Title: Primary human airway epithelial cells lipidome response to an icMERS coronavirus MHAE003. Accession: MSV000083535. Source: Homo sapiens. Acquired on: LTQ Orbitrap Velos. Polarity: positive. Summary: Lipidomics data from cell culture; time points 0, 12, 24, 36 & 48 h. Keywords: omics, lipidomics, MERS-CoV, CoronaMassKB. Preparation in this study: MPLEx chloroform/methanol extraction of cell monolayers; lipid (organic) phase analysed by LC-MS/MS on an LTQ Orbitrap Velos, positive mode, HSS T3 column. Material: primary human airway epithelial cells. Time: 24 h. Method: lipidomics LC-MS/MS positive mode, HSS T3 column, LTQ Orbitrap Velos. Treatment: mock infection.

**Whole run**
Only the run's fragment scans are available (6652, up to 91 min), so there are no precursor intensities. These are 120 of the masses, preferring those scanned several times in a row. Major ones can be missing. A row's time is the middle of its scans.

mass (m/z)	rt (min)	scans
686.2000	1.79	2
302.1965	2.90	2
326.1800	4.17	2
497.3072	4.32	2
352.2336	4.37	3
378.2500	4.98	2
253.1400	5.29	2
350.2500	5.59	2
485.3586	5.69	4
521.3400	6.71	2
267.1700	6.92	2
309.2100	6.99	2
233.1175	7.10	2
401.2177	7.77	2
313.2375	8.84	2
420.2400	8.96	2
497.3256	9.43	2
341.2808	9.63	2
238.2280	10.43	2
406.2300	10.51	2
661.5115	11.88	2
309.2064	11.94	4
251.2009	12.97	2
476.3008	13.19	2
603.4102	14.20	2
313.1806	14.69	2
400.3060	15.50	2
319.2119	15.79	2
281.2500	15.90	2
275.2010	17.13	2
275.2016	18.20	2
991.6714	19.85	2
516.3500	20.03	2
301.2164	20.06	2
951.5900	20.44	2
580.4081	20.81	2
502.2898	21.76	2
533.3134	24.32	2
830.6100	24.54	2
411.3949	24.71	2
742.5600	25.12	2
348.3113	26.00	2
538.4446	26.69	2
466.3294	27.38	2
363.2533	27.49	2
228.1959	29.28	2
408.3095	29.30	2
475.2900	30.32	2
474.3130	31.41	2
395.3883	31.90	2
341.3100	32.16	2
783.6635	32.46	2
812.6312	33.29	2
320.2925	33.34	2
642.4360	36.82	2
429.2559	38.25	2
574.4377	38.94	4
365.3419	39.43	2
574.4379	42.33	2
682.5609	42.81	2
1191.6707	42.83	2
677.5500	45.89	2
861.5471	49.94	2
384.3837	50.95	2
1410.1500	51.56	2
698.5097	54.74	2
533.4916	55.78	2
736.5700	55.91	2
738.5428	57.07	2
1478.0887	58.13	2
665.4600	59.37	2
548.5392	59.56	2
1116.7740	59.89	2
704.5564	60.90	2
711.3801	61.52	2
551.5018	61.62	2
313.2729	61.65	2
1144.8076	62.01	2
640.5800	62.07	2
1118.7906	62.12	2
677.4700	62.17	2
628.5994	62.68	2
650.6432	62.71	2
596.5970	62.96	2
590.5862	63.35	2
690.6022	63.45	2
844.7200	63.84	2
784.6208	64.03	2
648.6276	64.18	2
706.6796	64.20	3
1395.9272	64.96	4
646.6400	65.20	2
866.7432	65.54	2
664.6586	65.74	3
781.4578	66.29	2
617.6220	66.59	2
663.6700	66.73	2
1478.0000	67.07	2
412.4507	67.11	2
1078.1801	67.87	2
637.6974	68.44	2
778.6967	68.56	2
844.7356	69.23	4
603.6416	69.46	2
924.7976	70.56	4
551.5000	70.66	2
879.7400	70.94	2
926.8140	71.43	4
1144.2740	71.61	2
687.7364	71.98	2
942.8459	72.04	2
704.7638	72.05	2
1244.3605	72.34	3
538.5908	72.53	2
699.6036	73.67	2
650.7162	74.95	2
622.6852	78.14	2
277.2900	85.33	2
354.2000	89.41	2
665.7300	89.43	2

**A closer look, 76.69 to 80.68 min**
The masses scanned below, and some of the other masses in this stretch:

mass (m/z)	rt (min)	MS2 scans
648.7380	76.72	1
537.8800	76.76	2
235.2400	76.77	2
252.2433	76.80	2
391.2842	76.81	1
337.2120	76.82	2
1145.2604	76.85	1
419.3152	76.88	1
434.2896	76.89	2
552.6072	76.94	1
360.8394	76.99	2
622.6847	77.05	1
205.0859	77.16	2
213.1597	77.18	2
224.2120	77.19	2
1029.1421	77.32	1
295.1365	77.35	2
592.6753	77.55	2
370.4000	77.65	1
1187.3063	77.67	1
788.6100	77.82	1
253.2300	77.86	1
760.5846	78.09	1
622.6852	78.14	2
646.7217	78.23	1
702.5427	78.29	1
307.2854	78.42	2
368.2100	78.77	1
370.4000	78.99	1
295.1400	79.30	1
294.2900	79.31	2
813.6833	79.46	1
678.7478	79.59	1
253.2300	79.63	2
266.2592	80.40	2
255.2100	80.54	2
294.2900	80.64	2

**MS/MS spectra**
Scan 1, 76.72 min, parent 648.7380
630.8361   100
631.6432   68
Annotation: Best ion formula, uncertain: C45H94N+. A better scan would help confirm this.

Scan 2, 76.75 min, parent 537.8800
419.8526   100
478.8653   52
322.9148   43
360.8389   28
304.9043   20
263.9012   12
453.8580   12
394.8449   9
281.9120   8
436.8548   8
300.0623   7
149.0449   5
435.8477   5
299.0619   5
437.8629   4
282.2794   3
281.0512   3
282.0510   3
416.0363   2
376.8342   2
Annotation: Likely inorganic or metal-containing ion. Confidence 0.80.

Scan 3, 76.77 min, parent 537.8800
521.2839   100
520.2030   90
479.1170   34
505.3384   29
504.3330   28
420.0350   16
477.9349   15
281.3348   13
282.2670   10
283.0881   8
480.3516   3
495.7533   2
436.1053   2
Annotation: Likely inorganic or metal-containing ion. A better scan would help confirm this. Confidence 0.78.

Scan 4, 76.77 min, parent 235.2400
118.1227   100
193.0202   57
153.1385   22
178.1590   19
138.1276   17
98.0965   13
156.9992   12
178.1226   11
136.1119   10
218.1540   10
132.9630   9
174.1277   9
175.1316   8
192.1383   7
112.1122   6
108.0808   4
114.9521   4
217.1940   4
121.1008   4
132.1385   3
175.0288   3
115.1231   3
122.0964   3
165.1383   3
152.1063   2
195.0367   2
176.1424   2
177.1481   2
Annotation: Possibly a dimer of the ion at 118.1227. Low-mass fragments fit 118.1227 C6H16NO+.

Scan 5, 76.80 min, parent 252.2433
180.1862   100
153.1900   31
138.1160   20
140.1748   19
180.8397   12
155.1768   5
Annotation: C15H30N3+; most likely C15H29N3 as [M+H]+. No structure assigned. A better scan would help confirm this. Confidence 0.91.

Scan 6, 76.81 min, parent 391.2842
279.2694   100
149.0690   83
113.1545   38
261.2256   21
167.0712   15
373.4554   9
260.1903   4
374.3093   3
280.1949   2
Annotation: Best ion formula, uncertain: C24H39O4+. A better scan would help confirm this. Some main peaks are unassigned, so the spectrum may be mixed.

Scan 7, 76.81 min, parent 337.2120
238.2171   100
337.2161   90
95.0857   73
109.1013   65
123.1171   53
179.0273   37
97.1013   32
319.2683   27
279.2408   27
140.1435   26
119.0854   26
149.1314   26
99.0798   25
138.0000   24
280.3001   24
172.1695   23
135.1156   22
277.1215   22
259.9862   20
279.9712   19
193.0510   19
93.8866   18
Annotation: Low-mass fragments fit 140.1435 C9H18N+, 123.1171 C9H15+, 119.0854 C9H11+, 109.1013 C8H13+, 97.1013 C7H13+, 95.0857 C7H11+. Candidate ion formulas, none certain: C18H29N2O4+, score 0.37.

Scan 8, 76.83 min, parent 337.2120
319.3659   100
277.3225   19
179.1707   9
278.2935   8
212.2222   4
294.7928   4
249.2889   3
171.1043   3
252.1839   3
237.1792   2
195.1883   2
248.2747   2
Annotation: Best ion formula, uncertain: C18H29N2O4+. Some main peaks are unassigned, so the spectrum may be mixed.

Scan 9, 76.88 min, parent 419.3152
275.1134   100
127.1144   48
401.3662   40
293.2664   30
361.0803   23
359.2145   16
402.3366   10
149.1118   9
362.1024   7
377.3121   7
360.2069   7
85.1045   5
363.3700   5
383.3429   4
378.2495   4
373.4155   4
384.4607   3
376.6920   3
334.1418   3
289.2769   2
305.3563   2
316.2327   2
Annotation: Best ion formula, uncertain: C26H43O4+. A better scan would help confirm this. Some main peaks are unassigned, so the spectrum may be mixed.

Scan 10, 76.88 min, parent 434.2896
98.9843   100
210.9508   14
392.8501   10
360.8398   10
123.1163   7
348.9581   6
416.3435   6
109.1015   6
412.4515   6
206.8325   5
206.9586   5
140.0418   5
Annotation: Best ion formula, uncertain: C25H40NO5+. A better scan would help confirm this. Some main peaks are unassigned, so the spectrum may be mixed.

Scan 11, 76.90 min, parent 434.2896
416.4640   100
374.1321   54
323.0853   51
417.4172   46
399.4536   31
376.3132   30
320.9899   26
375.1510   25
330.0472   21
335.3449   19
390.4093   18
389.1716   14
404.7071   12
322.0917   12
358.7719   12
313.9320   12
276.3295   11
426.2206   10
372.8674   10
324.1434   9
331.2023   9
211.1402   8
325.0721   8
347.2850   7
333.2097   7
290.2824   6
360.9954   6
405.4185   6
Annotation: Best ion formula, uncertain: C25H40NO5+. Some main peaks are unassigned, so the spectrum may be mixed.

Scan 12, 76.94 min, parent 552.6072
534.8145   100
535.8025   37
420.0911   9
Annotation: Best ion formula, uncertain: C37H78NO+.

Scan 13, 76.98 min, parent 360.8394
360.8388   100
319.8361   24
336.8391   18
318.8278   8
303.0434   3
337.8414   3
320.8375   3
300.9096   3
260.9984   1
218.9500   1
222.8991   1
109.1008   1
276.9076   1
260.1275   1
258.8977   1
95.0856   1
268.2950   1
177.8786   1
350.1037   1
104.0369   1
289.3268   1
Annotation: Likely inorganic or metal-containing ion. Confidence 0.80.

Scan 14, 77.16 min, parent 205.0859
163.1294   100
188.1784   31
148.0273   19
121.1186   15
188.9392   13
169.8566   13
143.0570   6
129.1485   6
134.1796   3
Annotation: Best ion formula, uncertain: C12H13O3+. A better scan would help confirm this. Some main peaks are unassigned, so the spectrum may be mixed.

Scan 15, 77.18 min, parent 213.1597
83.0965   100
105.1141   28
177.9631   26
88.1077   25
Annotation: The ion is C11H21N2O2+. A better scan would help confirm this. Some main peaks are unassigned, so the spectrum may be mixed.

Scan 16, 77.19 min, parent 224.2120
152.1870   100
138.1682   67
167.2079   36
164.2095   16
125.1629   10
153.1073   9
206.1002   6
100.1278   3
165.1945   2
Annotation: The ion is C13H26N3+. A better scan would help confirm this. Some main peaks are unassigned, so the spectrum may be mixed.

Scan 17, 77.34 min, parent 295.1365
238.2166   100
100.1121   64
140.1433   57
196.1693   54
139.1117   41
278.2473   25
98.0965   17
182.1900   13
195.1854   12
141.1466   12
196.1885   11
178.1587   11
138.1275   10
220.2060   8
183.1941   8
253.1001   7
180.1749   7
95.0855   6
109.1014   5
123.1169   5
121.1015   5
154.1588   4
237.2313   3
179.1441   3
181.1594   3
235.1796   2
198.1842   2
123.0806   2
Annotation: Low-mass fragments fit 100.1121 C6H14N+, 98.0965 C6H12N+, 95.0855 C7H11+.

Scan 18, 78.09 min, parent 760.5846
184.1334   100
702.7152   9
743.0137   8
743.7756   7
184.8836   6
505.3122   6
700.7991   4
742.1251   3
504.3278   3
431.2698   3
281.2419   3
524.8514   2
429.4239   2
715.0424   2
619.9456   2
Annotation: The ion is C42H83NO8P+. Confidence 0.98.
Peaks: 184.1334 C10H18NO2+

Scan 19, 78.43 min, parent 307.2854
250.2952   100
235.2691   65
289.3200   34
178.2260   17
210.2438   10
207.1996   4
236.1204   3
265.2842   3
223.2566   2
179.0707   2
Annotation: The ion is C18H35N4+. A better scan would help confirm this. Some main peaks are unassigned, so the spectrum may be mixed.

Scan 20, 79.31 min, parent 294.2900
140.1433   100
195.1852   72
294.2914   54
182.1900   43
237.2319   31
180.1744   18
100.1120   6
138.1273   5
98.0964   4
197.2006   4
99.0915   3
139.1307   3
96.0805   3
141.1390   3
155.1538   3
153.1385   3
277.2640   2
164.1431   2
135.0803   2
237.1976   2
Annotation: C18H36N3+; most likely C18H35N3 as [M+H]+. No structure assigned. Confidence 0.87.
Peaks: 98.0964 C6H12N+ (C12H24N2 lost); 100.1120 C6H14N+ (C12H22N2 lost); 138.1273 C9H16N+ (C9H20N2 lost); 140.1433 C9H18N+ (C9H18N2 lost); 180.1744 C12H22N+ (C6H14N2 lost); 182.1900 C12H24N+ (C6H12N2 lost); 195.1852 C12H23N2+ (C6H13N lost); 197.2006 C12H25N2+ (C6H11N lost); 237.2319 C15H29N2+ (C3H7N lost); 294.2914 C18H36N3+ (precursor)

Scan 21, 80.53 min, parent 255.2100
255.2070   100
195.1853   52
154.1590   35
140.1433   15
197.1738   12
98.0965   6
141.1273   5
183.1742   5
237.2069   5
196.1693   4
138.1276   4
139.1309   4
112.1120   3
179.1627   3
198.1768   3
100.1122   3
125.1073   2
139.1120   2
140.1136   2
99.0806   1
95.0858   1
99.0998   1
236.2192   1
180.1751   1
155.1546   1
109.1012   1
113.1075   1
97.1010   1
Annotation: No annotation.

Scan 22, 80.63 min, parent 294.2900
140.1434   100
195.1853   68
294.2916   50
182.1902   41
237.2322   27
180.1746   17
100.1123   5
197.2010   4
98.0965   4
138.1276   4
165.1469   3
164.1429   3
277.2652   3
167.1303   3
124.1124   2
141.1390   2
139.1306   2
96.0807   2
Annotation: C18H36N3+; most likely C18H35N3 as [M+H]+. No structure assigned. Confidence 0.87.
Peaks: 98.0965 C6H12N+ (C12H24N2 lost); 100.1123 C6H14N+ (C12H22N2 lost); 140.1434 C9H18N+ (C9H18N2 lost); 180.1746 C12H22N+ (C6H14N2 lost); 182.1902 C12H24N+ (C6H12N2 lost); 195.1853 C12H23N2+ (C6H13N lost); 197.2010 C12H25N2+ (C6H11N lost); 237.2322 C15H29N2+ (C3H7N lost); 294.2916 C18H36N3+ (precursor)

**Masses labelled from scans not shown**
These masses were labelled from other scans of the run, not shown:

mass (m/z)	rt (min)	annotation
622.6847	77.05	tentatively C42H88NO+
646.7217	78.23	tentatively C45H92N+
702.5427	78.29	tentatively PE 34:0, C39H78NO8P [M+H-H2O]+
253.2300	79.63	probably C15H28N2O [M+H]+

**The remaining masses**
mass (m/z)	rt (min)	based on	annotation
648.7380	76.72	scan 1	tentatively C45H94N+
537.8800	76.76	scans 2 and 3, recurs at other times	probably an inorganic or metal-containing ion (perhaps background, or a peak's tail)
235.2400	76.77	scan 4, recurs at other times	unlabelled (perhaps background, or a peak's tail)
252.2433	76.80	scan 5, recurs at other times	probably C15H29N3 [M+H]+ (perhaps background, or a peak's tail)
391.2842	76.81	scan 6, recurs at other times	tentatively C24H39O4+ (the spectrum may be mixed) (perhaps background, or a peak's tail)
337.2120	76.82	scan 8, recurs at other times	tentatively C18H29N2O4+ (the spectrum may be mixed) (perhaps background, or a peak's tail)
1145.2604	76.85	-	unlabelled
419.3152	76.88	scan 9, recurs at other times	tentatively C26H43O4+ (the spectrum may be mixed) (perhaps background, or a peak's tail)
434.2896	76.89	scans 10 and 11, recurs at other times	tentatively C25H40NO5+ (the spectrum may be mixed) (perhaps background, or a peak's tail)
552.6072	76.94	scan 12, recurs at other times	tentatively C37H78NO+ (perhaps background, or a peak's tail)
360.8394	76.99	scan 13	probably an inorganic or metal-containing ion
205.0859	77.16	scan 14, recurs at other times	tentatively C12H13O3+ (the spectrum may be mixed) (perhaps background, or a peak's tail)
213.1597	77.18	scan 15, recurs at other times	probably C11H21N2O2+ (the spectrum may be mixed) (perhaps background, or a peak's tail)
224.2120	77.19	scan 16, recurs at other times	probably C13H26N3+ (the spectrum may be mixed) (perhaps background, or a peak's tail)
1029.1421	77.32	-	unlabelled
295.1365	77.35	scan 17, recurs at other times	unlabelled (perhaps background, or a peak's tail)
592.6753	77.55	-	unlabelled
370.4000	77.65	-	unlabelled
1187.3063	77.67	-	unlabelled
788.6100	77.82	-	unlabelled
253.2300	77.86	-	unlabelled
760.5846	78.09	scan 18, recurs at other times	C42H83NO8P+ (perhaps background, or a peak's tail)
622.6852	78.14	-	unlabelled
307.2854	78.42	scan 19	probably C18H35N4+ (the spectrum may be mixed)
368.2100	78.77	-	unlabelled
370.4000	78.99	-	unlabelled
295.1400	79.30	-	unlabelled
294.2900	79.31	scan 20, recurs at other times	probably C18H35N3 [M+H]+ (perhaps background, or a peak's tail)
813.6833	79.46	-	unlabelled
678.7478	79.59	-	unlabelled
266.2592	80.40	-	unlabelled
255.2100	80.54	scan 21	unlabelled
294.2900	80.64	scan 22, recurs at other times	probably C18H35N3 [M+H]+ (perhaps background, or a peak's tail)